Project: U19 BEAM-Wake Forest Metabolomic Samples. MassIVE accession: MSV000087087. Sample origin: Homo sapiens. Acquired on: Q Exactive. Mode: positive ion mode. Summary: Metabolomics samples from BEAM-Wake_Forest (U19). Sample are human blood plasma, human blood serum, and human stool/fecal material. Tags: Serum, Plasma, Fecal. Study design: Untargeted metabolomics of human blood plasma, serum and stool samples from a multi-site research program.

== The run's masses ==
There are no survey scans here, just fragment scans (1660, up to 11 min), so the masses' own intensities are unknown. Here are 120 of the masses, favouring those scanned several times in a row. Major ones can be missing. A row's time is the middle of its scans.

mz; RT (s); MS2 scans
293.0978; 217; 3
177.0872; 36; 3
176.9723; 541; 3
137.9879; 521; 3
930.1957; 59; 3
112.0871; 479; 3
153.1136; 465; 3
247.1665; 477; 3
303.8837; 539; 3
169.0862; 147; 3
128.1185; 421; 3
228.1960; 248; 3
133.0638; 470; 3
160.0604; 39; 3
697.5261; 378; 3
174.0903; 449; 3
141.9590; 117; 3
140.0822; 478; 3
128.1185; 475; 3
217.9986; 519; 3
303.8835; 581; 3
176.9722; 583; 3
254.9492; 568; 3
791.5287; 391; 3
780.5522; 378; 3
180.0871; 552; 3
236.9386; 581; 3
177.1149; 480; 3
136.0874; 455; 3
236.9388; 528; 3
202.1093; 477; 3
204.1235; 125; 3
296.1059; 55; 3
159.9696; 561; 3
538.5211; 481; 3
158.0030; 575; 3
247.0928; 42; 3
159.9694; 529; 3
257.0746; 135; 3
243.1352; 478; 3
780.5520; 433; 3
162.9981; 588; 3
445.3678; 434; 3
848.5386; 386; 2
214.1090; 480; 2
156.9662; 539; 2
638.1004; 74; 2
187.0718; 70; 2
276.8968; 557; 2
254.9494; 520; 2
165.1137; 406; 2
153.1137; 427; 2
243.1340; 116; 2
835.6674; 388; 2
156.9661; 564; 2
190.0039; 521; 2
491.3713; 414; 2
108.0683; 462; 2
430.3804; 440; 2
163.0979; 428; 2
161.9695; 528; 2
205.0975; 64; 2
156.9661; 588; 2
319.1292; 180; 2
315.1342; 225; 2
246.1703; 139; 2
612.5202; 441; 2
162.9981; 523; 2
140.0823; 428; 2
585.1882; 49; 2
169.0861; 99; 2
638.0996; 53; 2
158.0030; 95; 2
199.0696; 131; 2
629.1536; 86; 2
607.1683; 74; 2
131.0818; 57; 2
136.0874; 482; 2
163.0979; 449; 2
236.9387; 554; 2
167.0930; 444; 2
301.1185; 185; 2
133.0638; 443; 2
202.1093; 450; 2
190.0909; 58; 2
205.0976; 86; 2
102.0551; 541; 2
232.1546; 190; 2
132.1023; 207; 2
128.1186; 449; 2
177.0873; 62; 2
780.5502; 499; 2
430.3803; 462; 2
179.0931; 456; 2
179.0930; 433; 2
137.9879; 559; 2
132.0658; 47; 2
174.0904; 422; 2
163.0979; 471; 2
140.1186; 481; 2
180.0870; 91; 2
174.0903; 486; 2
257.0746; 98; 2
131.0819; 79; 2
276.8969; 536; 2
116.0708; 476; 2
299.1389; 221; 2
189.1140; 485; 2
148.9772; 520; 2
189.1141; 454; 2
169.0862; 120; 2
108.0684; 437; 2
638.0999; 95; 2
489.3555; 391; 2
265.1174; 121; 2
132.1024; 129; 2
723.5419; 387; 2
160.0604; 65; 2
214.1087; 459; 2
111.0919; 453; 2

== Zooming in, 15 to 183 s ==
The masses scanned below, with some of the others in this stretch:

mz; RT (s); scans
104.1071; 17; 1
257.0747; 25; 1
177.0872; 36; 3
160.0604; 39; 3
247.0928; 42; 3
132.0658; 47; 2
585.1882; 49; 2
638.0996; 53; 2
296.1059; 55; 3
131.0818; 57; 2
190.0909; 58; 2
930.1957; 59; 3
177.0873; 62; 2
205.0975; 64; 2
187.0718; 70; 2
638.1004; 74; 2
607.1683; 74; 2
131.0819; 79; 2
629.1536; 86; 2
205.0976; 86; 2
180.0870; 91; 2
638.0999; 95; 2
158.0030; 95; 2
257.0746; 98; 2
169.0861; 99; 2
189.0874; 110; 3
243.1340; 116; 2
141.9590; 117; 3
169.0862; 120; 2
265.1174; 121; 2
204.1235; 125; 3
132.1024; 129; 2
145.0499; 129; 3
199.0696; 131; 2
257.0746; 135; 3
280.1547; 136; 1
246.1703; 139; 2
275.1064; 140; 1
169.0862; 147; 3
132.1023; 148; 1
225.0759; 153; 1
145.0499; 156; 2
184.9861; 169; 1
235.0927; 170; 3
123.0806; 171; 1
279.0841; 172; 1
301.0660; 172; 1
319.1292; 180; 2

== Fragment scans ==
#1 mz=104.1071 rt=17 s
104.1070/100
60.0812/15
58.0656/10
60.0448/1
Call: The ion is C5H14NO+.
Peak assignments:
  104.1070 precursor
  60.0812 C3H10N+ loss of C2H4O
  60.0448 C2H6NO+ loss of C3H8
  58.0656 C3H8N+ loss of C2H6O

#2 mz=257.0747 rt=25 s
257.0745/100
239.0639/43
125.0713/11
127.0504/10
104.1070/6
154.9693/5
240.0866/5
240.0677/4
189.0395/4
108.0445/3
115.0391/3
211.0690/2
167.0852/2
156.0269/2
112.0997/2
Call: The ion is C8H14N2NaO6+. Likely class: Carboxylic acids and derivatives.
Peak assignments:
  257.0745 precursor
  239.0639 C8H12N2NaO5+ loss of H2O
  211.0690 C7H12N2NaO4+ loss of CH2O2
  189.0395 C7H9O6+ loss of CH5N2Na
  156.0269 C4H7NNaO4+
  154.9693 C2N2NaO5+
  127.0504 C5H7N2O2+
  125.0713 C6H9N2O+
  115.0391 C5H7O3+
  108.0445 C6H6NO+
  104.1070 C5H14NO+

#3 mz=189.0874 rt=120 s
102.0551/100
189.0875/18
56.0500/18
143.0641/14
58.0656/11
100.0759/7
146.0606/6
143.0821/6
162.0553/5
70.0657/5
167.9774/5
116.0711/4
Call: The ion is C7H13N2O4+. Possibly formed in the source.
Peak assignments:
  189.0875 precursor
  143.0821 C6H11N2O2+ loss of CH2O2
  116.0711 C5H10NO2+ loss of C2H3NO2
  102.0551 C4H8NO2+ loss of C3H5NO2
  100.0759 C5H10NO+ loss of C2H3NO3
  70.0657 C4H8N+
  58.0656 C3H8N+
  56.0500 C3H6N+

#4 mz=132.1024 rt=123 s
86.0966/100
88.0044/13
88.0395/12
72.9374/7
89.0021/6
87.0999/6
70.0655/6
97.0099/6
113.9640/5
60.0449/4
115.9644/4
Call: Ion C6H14NO2+, likely [M+H]+ of C6H13NO2; structure open.
Candidates for C6H13NO2 [M+H]+, with the chance of each:
  Leucine, CC(C)CC(N)C(=O)O: 13%
  Isoleucine, CCC(C)C(N)C(=O)O: 6%
  Norleucine, CCCCC(N)C(=O)O: 4%
  none of these: 77%
Peak assignments:
  88.0395 C3H6NO2+ loss of C3H8
  86.0966 C5H12N+ loss of CH2O2
  70.0655 C4H8N+ loss of C2H6O2
  60.0449 C2H6NO+ loss of C4H8O

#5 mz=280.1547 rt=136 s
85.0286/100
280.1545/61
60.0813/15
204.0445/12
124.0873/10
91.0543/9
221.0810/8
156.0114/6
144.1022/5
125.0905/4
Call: The ion is C15H22NO4+.
Peak assignments:
  280.1545 precursor
  221.0810 C12H13O4+ loss of C3H9N
  144.1022 C7H14NO2+
  91.0543 C7H7+
  85.0286 C4H5O2+
  60.0813 C3H10N+

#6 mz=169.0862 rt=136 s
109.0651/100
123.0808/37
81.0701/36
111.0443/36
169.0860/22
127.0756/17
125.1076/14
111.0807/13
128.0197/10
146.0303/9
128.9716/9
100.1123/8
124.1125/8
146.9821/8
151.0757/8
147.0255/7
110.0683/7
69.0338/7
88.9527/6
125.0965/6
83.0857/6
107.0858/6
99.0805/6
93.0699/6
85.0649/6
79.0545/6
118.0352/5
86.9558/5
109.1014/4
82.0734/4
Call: The ion is C9H13O3+.
Peak assignments:
  169.0860 precursor
  151.0757 C9H11O2+ loss of H2O
  127.0756 C7H11O2+ loss of C2H2O
  125.0965 C8H13O+ loss of CO2
  123.0808 C8H11O+ loss of CH2O2
  111.0807 C7H11O+ loss of C2H2O2
  111.0443 C6H7O2+ loss of C3H6O
  109.0651 C7H9O+ loss of C2H4O2
  107.0858 C8H11+ loss of CH2O3
  99.0805 C6H11O+ loss of C3H2O2
  93.0699 C7H9+ loss of C2H4O3
  85.0649 C5H9O+ loss of C4H4O2
  83.0857 C6H11+ loss of C3H2O3
  81.0701 C6H9+ loss of C3H4O3
  79.0545 C6H7+ loss of C3H6O3
  69.0338 C4H5O+

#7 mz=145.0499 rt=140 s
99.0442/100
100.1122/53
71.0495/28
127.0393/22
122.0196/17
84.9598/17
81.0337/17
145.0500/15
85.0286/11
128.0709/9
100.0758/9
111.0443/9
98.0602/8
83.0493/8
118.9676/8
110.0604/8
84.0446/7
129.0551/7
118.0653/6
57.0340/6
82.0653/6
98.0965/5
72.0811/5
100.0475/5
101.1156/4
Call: The ion is C6H9O4+.
Peak assignments:
  145.0500 precursor
  127.0393 C6H7O3+ loss of H2O
  99.0442 C5H7O2+ loss of CH2O2
  85.0286 C4H5O2+ loss of C2H4O2
  83.0493 C5H7O+ loss of CH2O3
  81.0337 C5H5O+ loss of CH2O2 + H2O
  71.0495 C4H7O+ loss of C2H2O3
  57.0340 C3H5O+ loss of C3H4O3

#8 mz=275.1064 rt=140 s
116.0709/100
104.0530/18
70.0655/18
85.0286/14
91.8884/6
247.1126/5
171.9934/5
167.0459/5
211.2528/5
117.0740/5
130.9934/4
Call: Ion C11H19N2O4S+, likely [M+H]+ of C11H18N2O4S; structure open.
Candidates for C11H18N2O4S [M+H]+, with the chance of each:
  CSCCC(NC=O)C(=O)N1CCCC1C(=O)O (in silico): 23%
  none of these: 77%
Peak assignments:
  167.0459 C7H7N2O3+
  116.0709 C5H10NO2+
  104.0530 C4H10NS+
  85.0286 C4H5O2+
  70.0655 C4H8N+

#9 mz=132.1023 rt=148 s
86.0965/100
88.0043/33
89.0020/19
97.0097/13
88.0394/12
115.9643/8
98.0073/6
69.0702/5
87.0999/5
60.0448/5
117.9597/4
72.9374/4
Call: Ion C6H14NO2+, likely [M+H]+ of C6H13NO2; structure open.
Candidates for C6H13NO2 [M+H]+, with the chance of each:
  Leucine, CC(C)CC(N)C(=O)O: 13%
  Isoleucine, CCC(C)C(N)C(=O)O: 6%
  Norleucine, CCCCC(N)C(=O)O: 4%
  none of these: 77%
Peak assignments:
  88.0394 C3H6NO2+ loss of C3H8
  86.0965 C5H12N+ loss of CH2O2
  69.0702 C5H9+ loss of CH5NO2
  60.0448 C2H6NO+ loss of C4H8O

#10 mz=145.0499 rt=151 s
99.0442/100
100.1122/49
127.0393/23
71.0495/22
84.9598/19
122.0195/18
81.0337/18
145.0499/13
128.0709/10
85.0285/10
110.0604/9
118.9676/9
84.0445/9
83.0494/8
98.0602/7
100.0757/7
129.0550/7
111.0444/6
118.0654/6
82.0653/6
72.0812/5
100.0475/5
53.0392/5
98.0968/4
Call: The ion is C6H9O4+.
Peak assignments:
  145.0499 precursor
  127.0393 C6H7O3+ loss of H2O
  99.0442 C5H7O2+ loss of CH2O2
  85.0285 C4H5O2+ loss of C2H4O2
  83.0494 C5H7O+ loss of CH2O3
  81.0337 C5H5O+ loss of CH2O2 + H2O
  71.0495 C4H7O+ loss of C2H2O3
  53.0392 C4H5+ loss of C2H4O4

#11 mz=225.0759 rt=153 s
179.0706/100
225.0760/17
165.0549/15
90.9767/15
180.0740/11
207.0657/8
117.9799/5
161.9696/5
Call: Ion C11H13O5+, likely [M+H]+ of C11H12O5; structure open.
Peak assignments:
  225.0760 precursor
  207.0657 C11H11O4+ loss of H2O
  179.0706 C10H11O3+ loss of CH2O2
  165.0549 C9H9O3+ loss of C2H4O2

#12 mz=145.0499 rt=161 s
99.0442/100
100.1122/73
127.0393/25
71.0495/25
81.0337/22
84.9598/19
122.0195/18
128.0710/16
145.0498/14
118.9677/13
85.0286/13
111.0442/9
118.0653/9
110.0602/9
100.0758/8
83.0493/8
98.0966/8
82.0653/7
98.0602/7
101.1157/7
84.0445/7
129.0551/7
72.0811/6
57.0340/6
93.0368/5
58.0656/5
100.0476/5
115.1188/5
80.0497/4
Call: The ion is C6H9O4+.
Peak assignments:
  145.0498 precursor
  127.0393 C6H7O3+ loss of H2O
  99.0442 C5H7O2+ loss of CH2O2
  85.0286 C4H5O2+ loss of C2H4O2
  83.0493 C5H7O+ loss of CH2O3
  81.0337 C5H5O+ loss of CH2O2 + H2O
  71.0495 C4H7O+ loss of C2H2O3
  57.0340 C3H5O+ loss of C3H4O3

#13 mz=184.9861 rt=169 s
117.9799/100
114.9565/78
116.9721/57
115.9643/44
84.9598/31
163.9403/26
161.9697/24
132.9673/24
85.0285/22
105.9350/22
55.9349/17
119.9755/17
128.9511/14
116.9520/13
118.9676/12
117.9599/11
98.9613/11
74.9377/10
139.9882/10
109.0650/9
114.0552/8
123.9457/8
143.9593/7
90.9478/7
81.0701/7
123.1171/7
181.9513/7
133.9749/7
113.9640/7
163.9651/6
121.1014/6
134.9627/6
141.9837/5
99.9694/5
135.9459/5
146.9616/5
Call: Reads as inorganic or metal-containing ion.

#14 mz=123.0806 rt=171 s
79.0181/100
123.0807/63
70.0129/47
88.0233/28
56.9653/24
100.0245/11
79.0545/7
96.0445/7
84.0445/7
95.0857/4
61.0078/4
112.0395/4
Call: Ion C8H11O+, likely [M+H]+ of C8H10O; structure open.

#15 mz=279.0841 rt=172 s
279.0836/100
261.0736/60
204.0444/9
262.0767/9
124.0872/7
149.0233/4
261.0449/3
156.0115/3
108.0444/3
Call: Tentative composition C12H16NaO6+.
Peak assignments:
  279.0836 precursor
  261.0736 C12H14NaO5+ loss of H2O
  149.0233 C8H5O3+

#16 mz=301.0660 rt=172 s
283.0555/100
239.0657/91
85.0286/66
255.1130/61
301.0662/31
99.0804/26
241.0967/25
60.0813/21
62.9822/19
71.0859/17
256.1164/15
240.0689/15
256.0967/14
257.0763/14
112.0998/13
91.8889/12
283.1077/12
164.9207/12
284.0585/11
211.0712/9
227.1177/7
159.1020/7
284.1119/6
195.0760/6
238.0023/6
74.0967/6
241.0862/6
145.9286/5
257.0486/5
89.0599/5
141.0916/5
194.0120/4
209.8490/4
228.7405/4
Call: Mass differences fit H2O to 283.0555, CO2 to 257.0763. Low-mass fragments fit 99.0804 C6H11O+, 85.0286 C4H5O2+, 74.0967 C4H12N+, 71.0859 C5H11+, 60.0813 C3H10N+. Commonly read as 85.0286 (the acylcarnitine marker), though other structures fit. Formula: undetermined. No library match.

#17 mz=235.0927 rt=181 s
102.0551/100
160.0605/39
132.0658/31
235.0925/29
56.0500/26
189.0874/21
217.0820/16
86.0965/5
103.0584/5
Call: [M+H]+ of C8H14N2O6, probably Ethylenediaminetriacetic acid, O=C(O)CNCCN(CC(=O)O)CC(=O)O.
Candidates for C8H14N2O6 [M+H]+, with the chance of each:
  Ethylenediaminetriacetic acid, O=C(O)CNCCN(CC(=O)O)CC(=O)O: 71%
  none of these: 29%
Peak assignments:
  235.0925 precursor
  217.0820 C8H13N2O5+ loss of H2O
  189.0874 C7H13N2O4+ loss of CH2O2
  160.0605 C6H10NO4+ (piece *CCN(CC(=O)O)CC(=O)O)
  132.0658 C5H10NO3+
  102.0551 C4H8NO2+ (piece *CCNCC(=O)O)
  86.0965 C5H12N+
  56.0500 C3H6N+

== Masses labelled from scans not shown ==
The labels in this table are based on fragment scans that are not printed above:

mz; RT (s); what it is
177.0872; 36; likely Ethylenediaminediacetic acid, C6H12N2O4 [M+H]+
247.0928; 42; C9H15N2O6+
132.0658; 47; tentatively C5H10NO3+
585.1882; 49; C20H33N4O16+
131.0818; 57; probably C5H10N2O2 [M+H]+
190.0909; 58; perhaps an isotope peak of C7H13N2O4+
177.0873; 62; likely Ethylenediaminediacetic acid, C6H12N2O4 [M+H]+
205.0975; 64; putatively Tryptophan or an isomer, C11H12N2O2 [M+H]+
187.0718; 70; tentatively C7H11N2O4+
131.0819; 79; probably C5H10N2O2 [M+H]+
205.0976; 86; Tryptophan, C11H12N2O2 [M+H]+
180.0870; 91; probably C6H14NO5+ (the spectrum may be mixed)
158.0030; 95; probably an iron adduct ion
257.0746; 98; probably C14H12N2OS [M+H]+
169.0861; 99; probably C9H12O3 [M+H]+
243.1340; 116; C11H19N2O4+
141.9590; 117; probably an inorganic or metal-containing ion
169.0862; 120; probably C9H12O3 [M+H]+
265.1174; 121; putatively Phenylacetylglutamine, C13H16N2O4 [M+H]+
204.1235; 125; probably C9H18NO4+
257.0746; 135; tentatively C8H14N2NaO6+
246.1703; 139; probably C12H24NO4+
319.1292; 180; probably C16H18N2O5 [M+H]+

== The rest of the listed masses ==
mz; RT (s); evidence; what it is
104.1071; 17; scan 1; C5H14NO+
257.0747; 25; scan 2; C8H14N2NaO6+
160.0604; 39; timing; probably [M+H-NH3]+ of the molecule that gives 177.0872 (likely Ethylenediaminediacetic acid)
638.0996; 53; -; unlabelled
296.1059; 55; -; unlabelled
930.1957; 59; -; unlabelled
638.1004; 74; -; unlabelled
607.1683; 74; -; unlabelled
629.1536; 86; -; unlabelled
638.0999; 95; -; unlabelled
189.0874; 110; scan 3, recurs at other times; C7H13N2O4+ (perhaps background, or a peak's tail)
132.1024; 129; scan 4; probably C6H13NO2 [M+H]+
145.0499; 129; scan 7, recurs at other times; C6H9O4+ (perhaps background, or a peak's tail)
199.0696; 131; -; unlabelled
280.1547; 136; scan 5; C15H22NO4+
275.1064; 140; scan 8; probably C11H18N2O4S [M+H]+
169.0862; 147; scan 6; C9H13O3+
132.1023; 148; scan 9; probably C6H13NO2 [M+H]+
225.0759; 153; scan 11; probably C11H12O5 [M+H]+
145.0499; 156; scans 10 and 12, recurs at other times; C6H9O4+ (perhaps background, or a peak's tail)
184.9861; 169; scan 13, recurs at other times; probably an inorganic or metal-containing ion (perhaps background, or a peak's tail)
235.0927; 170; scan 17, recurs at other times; likely Ethylenediaminetriacetic acid, C8H14N2O6 [M+H]+ (perhaps background, or a peak's tail)
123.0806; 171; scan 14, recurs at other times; probably C8H10O [M+H]+ (perhaps background, or a peak's tail)
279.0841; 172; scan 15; tentatively C12H16NaO6+
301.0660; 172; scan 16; unlabelled

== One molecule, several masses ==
- At 36 s, 2 masses probably come from one molecule, likely Ethylenediaminediacetic acid (C6H12N2O4): 177.0872 [M+H]+ and 160.0604 [M+H-NH3]+.